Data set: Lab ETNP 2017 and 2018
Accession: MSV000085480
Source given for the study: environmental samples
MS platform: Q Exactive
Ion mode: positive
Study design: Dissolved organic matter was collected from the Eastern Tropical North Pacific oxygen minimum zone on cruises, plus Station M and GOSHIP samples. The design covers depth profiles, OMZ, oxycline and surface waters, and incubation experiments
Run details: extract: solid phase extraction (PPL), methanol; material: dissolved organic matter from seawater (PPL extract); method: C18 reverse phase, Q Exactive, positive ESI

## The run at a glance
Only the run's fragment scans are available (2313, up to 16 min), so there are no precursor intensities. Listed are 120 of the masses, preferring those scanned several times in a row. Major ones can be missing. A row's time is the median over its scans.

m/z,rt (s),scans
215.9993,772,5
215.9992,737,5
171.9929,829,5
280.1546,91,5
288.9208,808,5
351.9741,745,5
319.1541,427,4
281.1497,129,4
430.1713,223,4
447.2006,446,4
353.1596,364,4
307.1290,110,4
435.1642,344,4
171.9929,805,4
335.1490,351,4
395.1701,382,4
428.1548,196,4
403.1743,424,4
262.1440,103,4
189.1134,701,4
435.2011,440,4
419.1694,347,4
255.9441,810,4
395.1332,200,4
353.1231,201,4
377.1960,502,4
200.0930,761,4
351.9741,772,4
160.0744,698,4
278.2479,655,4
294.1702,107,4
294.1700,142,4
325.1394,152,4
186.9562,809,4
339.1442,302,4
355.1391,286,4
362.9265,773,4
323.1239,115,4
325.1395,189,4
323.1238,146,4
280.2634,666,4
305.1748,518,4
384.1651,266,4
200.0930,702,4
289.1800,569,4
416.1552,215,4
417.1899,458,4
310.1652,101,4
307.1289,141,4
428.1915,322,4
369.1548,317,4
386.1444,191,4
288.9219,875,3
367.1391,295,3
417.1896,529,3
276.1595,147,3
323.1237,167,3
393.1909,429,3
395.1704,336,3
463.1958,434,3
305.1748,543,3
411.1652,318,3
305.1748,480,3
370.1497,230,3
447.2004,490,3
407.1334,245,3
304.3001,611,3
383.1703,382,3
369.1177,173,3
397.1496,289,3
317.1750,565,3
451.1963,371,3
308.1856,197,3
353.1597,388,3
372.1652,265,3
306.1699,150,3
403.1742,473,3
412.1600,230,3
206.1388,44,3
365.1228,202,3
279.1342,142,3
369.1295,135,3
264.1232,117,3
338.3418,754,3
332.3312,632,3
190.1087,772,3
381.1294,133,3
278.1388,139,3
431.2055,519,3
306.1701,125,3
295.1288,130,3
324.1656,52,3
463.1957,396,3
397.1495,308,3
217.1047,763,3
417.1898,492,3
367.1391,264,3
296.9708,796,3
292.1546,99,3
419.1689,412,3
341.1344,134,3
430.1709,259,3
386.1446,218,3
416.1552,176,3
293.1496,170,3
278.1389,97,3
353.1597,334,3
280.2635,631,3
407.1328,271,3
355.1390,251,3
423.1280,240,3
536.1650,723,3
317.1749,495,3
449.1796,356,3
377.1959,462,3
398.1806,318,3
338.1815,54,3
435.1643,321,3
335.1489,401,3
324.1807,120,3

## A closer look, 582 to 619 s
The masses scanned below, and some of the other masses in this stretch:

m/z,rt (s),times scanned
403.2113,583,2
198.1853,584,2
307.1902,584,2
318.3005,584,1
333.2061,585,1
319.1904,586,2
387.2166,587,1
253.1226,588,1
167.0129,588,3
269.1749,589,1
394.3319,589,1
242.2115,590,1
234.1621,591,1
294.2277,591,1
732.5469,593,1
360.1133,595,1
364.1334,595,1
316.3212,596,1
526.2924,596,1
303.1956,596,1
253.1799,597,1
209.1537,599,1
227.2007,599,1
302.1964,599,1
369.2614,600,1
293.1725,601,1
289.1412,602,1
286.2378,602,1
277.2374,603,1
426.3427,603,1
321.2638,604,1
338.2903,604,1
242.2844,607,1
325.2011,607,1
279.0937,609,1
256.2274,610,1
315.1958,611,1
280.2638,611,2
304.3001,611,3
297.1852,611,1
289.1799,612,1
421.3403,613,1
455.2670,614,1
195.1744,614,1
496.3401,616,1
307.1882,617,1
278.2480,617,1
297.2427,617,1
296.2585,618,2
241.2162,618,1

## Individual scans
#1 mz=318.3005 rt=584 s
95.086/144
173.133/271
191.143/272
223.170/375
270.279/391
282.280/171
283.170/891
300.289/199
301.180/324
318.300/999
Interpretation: Composition C18H40NO3+; not identified further.

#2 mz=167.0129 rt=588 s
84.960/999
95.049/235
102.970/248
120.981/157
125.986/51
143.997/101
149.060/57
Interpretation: Likely inorganic or metal-containing ion. Estimated probability 0.80.

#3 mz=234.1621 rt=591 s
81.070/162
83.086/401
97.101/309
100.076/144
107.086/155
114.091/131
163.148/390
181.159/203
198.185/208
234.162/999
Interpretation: Tentatively 12-chlorododecanamide, NC(=O)CCCCCCCCCCCCl or a related isomer (C12H24ClNO, [M+H]+). Estimated probability 0.68.
Annotated peaks: 81.070: C6H9+; 83.086: C6H11+ loss of C6H14ClNO; 97.101: C7H13+ loss of C5H12ClNO; 100.076: C5H10NO+ loss of C7H15Cl; 107.086: C8H11+; 114.091: C6H12NO+ loss of C6H13Cl; 198.185: C12H24NO+ loss of HCl; 234.162: precursor

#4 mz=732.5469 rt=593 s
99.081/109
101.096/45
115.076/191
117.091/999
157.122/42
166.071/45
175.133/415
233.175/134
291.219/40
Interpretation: Likely PPG (12), CC(O)COC(C)COC(C)COC(C)COC(C)COC(C)COC(C)COC(C)COC(C)COC(C)COC(C)COC(C)CO (C36H74O13, [M+NH4]+). Estimated probability 0.88.
Candidates for C36H74O13 [M+NH4]+, with the chance of each: PPG (12), CC(O)COC(C)COC(C)COC(C)COC(C)COC(C)COC(C)COC(C)COC(C)COC(C)COC(C)COC(C)CO 0.88; not listed 0.12
Annotated peaks: 99.081: C6H11O+; 101.096: C6H13O+; 115.076: C6H11O2+; 117.091: C6H13O2+; 157.122: C9H17O2+; 166.071: C5H12NO5+; 175.133: C9H19O3+; 233.175: C12H25O4+

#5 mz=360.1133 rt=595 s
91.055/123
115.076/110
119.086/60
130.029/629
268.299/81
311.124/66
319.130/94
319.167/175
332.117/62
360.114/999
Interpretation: By mass alone: 119.086 C9H11+, 115.076 C6H11O2+, 91.055 C7H7+. Formula: undetermined. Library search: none.

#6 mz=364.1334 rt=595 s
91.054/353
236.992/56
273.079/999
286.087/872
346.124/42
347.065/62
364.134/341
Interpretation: Best ion formula, uncertain: C25H18NO2+. Estimated probability 0.62.
Annotated peaks: 91.054: C7H7+; 273.079: C18H11NO2+•; 286.087: C19H12NO2+ loss of C6H6; 364.134: precursor

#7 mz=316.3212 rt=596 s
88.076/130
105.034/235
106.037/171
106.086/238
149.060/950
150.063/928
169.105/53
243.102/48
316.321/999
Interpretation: Composition C19H42NO2+; not identified further.

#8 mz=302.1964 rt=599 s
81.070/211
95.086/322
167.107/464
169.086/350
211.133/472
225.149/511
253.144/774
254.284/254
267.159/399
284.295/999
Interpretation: C15H28NO5+; most likely C15H24O5 as [M+NH4]+. No structure assigned. Estimated probability 0.96.
Annotated peaks: 81.070: C6H9+; 95.086: C7H11+; 167.107: C10H15O2+ loss of C5H13NO3; 169.086: C9H13O3+ loss of C6H15NO2; 211.133: C12H19O3+ loss of C3H9NO2; 225.149: C13H21O3+ loss of C2H7NO2; 253.144: C14H21O4+; 267.159: C15H23O4+ loss of H2O + NH3

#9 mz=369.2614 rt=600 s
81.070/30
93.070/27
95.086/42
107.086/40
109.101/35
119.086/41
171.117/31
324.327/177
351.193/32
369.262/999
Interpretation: C19H38NaO5+; most likely C19H38O5 as [M+Na]+. No structure assigned. This ion alone may not settle the call. Estimated probability 0.92.
Annotated peaks: 81.070: C6H9+; 93.070: C7H9+; 95.086: C7H11+; 107.086: C8H11+; 109.101: C8H13+; 119.086: C9H11+; 171.117: C13H15+; 369.262: precursor

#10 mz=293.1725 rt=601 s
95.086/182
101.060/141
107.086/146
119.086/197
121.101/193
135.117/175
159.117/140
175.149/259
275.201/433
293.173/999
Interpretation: C15H26NaO4+; most likely C15H26O4 as [M+Na]+. No structure assigned. Estimated probability 0.84.
Annotated peaks: 95.086: C7H11+ loss of C8H15NaO4; 101.060: C5H9O2+ loss of C10H17NaO2; 107.086: C8H11+ loss of C7H15NaO4; 119.086: C9H11+; 121.101: C9H13+ loss of C6H13NaO4; 135.117: C10H15+ loss of C5H11NaO4; 159.117: C12H15+; 175.149: C13H19+; 293.173: precursor

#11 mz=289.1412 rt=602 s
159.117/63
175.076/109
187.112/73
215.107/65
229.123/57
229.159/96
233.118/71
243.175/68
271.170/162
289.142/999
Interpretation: C15H22NaO4+; most likely C15H22O4 as [M+Na]+. No structure assigned. Estimated probability 0.86.
Annotated peaks: 159.117: C12H15+ loss of C3H7NaO4; 175.076: C11H11O2+; 187.112: C13H15O+; 215.107: C14H15O2+; 229.123: C15H17O2+; 233.118: C14H17O3+; 289.142: precursor

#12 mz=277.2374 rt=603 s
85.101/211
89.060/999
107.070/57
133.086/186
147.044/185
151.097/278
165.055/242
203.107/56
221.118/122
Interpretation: Tentatively 2-[2-(2-nonoxyethoxy)ethoxy]ethanol, CCCCCCCCCOCCOCCOCCO (C15H32O4, [M+H]+). Estimated probability 0.62. Class: Organooxygen compounds.
Candidates for C15H32O4 [M+H]+, with the chance of each: 2-[2-(2-nonoxyethoxy)ethoxy]ethanol, CCCCCCCCCOCCOCCOCCO 0.62; not listed 0.38
Annotated peaks: 85.101: C6H13+ loss of C9H20O4; 107.070: C4H11O3+ loss of C11H22O; 151.097: C6H15O4+ loss of C9H18

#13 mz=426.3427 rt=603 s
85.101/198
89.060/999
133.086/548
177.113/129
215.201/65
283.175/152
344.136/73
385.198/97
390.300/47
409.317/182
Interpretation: Tentatively CCCCCCCCCOCCOCCOCCOCCOCCOCCO (C21H44O7, [M+NH4]+). Estimated probability 0.64. Class: Organooxygen compounds.
Candidates for C21H44O7 [M+NH4]+, with the chance of each: CCCCCCCCCOCCOCCOCCOCCOCCOCCO 0.64; not listed 0.36
Annotated peaks: 85.101: C6H13+; 89.060: C4H9O2+; 133.086: C6H13O3+; 177.113: C8H17O4+; 215.201: C13H27O2+; 283.175: C12H27O7+ loss of C9H21N; 409.317: C21H45O7+ loss of NH3

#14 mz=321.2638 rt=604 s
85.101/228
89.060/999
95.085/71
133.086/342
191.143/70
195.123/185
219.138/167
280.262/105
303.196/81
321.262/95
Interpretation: Tentatively 2-[2-[2-(2-nonoxyethoxy)ethoxy]ethoxy]ethanol, CCCCCCCCCOCCOCCOCCOCCO or a related isomer (C17H36O5, [M+H]+). Estimated probability 0.50. Class: Organooxygen compounds.
Candidates for C17H36O5 [M+H]+, with the chance of each: 2-[2-[2-(2-nonoxyethoxy)ethoxy]ethoxy]ethanol, CCCCCCCCCOCCOCCOCCOCCO 0.19; not listed 0.81
Annotated peaks: 85.101: C6H13+; 95.085: C7H11+; 195.123: C8H19O5+ loss of C9H18; 321.262: precursor

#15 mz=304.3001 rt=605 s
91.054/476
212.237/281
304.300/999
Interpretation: [M]+ of C21H38N: Benzododecinium, CCCCCCCCCCCC[N+](C)(C)Cc1ccccc1, or an isomer much like it. Estimated probability 0.97. Class: Benzene and substituted derivatives.
Annotated peaks: 91.054: C7H7+; 212.237: C14H30N+ loss of C7H8; 304.300: precursor

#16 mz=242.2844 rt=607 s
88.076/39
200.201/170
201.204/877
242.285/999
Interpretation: Composition C16H36N+; not identified further. Some main peaks are unassigned, so the spectrum may be mixed.

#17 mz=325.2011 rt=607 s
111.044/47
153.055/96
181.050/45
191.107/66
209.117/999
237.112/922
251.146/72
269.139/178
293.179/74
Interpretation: C18H29O5+; most likely C18H28O5 as [M+H]+. No structure assigned. Estimated probability 0.83.
Annotated peaks: 111.044: C6H7O2+; 153.055: C8H9O3+ loss of C10H20O2; 181.050: C9H9O4+ loss of C9H20O; 191.107: C12H15O2+ loss of C6H14O3; 209.117: C12H17O3+ loss of C6H12O2; 237.112: C13H17O4+ loss of C5H12O; 269.139: C14H21O5+ loss of C4H8

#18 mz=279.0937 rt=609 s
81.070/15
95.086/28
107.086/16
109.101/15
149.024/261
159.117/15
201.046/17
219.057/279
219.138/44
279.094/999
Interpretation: Composition C18H16OP+; not identified further.

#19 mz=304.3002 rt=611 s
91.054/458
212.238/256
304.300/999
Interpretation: [M]+ of C21H38N: Benzododecinium, CCCCCCCCCCCC[N+](C)(C)Cc1ccccc1, or an isomer much like it. Estimated probability 0.97.
Annotated peaks: 91.054: C7H7+; 212.238: C14H30N+ loss of C7H8; 304.300: precursor

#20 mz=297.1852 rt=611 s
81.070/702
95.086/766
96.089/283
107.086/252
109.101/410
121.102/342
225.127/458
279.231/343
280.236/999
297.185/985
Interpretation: Composition C20H25O2+; not identified further. Estimated probability 1.00.
Annotated peaks: 81.070: C6H9+; 95.086: C7H11+; 107.086: C8H11+ loss of C12H14O2; 109.101: C8H13+ loss of C12H12O2; 121.102: C9H13+ loss of C11H12O2; 225.127: C16H17O+ loss of C4H8O; 297.185: precursor

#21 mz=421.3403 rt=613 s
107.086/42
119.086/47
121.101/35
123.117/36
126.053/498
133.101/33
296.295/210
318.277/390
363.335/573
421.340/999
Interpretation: [M+Na]+ of C23H46N2O3; probably pendecamaine, CCCCCCCCCCCCCCCC(=O)NCCC[N+](C)(C)CC(=O)[O-] or a near isomer. Estimated probability 0.76.
Annotated peaks: 107.086: C8H11+; 119.086: C9H11+; 121.101: C9H13+; 123.117: C9H15+; 126.053: C4H9NNaO2+; 133.101: C10H13+; 296.295: C19H38NO+ loss of C4H8NNaO2; 318.277: C19H37NNaO+ loss of C4H9NO2; 363.335: C21H44N2NaO+ loss of C2H2O2; 421.340: precursor

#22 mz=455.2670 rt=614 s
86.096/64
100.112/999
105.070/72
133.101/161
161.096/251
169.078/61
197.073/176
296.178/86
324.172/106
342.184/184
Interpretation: By mass alone: 133.101 C10H13+, 105.070 C8H9+, 100.112 C6H14N+, 86.096 C5H12N+. Formula: undetermined. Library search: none.

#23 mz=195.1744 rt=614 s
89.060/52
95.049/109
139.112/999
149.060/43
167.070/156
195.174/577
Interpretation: C13H23O+; most likely C13H22O as [M+H]+. No structure assigned. Estimated probability 0.86.
Annotated peaks: 95.049: C6H7O+ loss of C7H16; 139.112: C9H15O+ loss of C4H8; 195.174: precursor

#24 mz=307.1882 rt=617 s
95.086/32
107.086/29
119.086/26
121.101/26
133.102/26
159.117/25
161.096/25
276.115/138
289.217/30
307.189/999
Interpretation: Best ion formula, uncertain: C16H28NaO4+. Estimated probability 0.75.
Annotated peaks: 95.086: C7H11+; 107.086: C8H11+; 119.086: C9H11+; 121.101: C9H13+ loss of C7H15NaO4; 133.102: C10H13+; 159.117: C12H15+; 161.096: C11H13O+; 307.189: precursor

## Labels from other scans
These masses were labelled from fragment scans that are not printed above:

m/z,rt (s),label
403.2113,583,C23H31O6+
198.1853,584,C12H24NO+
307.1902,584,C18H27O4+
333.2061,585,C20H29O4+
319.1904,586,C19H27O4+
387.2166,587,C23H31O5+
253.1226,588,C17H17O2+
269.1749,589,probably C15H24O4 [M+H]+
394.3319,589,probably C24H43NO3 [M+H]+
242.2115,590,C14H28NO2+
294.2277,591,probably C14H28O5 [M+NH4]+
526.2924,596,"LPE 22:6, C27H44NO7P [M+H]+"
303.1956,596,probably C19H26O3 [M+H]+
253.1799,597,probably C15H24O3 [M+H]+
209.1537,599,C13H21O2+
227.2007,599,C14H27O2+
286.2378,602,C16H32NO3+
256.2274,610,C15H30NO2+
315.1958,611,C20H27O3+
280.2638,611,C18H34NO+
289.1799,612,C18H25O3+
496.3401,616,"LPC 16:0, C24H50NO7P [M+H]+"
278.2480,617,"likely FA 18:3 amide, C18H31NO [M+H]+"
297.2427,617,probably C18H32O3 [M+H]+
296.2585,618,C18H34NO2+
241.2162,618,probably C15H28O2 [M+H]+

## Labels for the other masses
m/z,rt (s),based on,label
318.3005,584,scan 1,probably C18H40NO3+
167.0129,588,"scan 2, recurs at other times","probably an inorganic or metal-containing ion (perhaps background, or a peak's tail)"
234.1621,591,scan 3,"tentatively 12-chlorododecanamide or an isomer, C12H24ClNO [M+H]+"
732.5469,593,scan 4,"likely PPG (12), C36H74O13 [M+NH4]+, usually a lab contaminant"
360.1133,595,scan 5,unlabelled
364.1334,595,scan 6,tentatively C25H18NO2+
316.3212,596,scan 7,probably C19H42NO2+
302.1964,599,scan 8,probably C15H24O5 [M+NH4]+
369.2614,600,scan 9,probably C19H38O5 [M+Na]+
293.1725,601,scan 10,probably C15H26O4 [M+Na]+
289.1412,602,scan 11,probably C15H22O4 [M+Na]+
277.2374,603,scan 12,"tentatively 2-[2-(2-nonoxyethoxy)ethoxy]ethanol, C15H32O4 [M+H]+, usually a lab contaminant"
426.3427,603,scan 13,"tentatively CCCCCCCCCOCCOCCOCCOCCOCCOCCO, C21H44O7 [M+NH4]+, usually a lab contaminant"
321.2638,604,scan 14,"tentatively 2-[2-[2-(2-nonoxyethoxy)ethoxy]ethoxy]ethanol or an isomer, C17H36O5 [M+H]+, usually a lab contaminant"
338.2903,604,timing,"probably [M+NH4]+ of the molecule that gives 321.2638 (C17H36O5), usually a lab contaminant"
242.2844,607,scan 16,probably C16H36N+ (the spectrum may be mixed)
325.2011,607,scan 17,probably C18H28O5 [M+H]+
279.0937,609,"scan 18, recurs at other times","probably C18H16OP+ (perhaps background, or a peak's tail)"
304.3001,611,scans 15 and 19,"Benzododecinium or an isomer, C21H38N [M]+, usually a lab contaminant"
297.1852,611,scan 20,C20H25O2+
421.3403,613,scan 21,"likely pendecamaine or an isomer, C23H46N2O3 [M+Na]+, usually a lab contaminant"
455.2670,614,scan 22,unlabelled
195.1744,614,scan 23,probably C13H22O [M+H]+
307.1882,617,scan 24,tentatively C16H28NaO4+

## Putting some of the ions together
- At 604 s, 2 masses probably come from one molecule, tentatively 2-[2-[2-(2-nonoxyethoxy)ethoxy]ethoxy]ethanol or an isomer (C17H36O5), usually a lab contaminant: 321.2638 [M+H]+ and 338.2903 [M+NH4]+.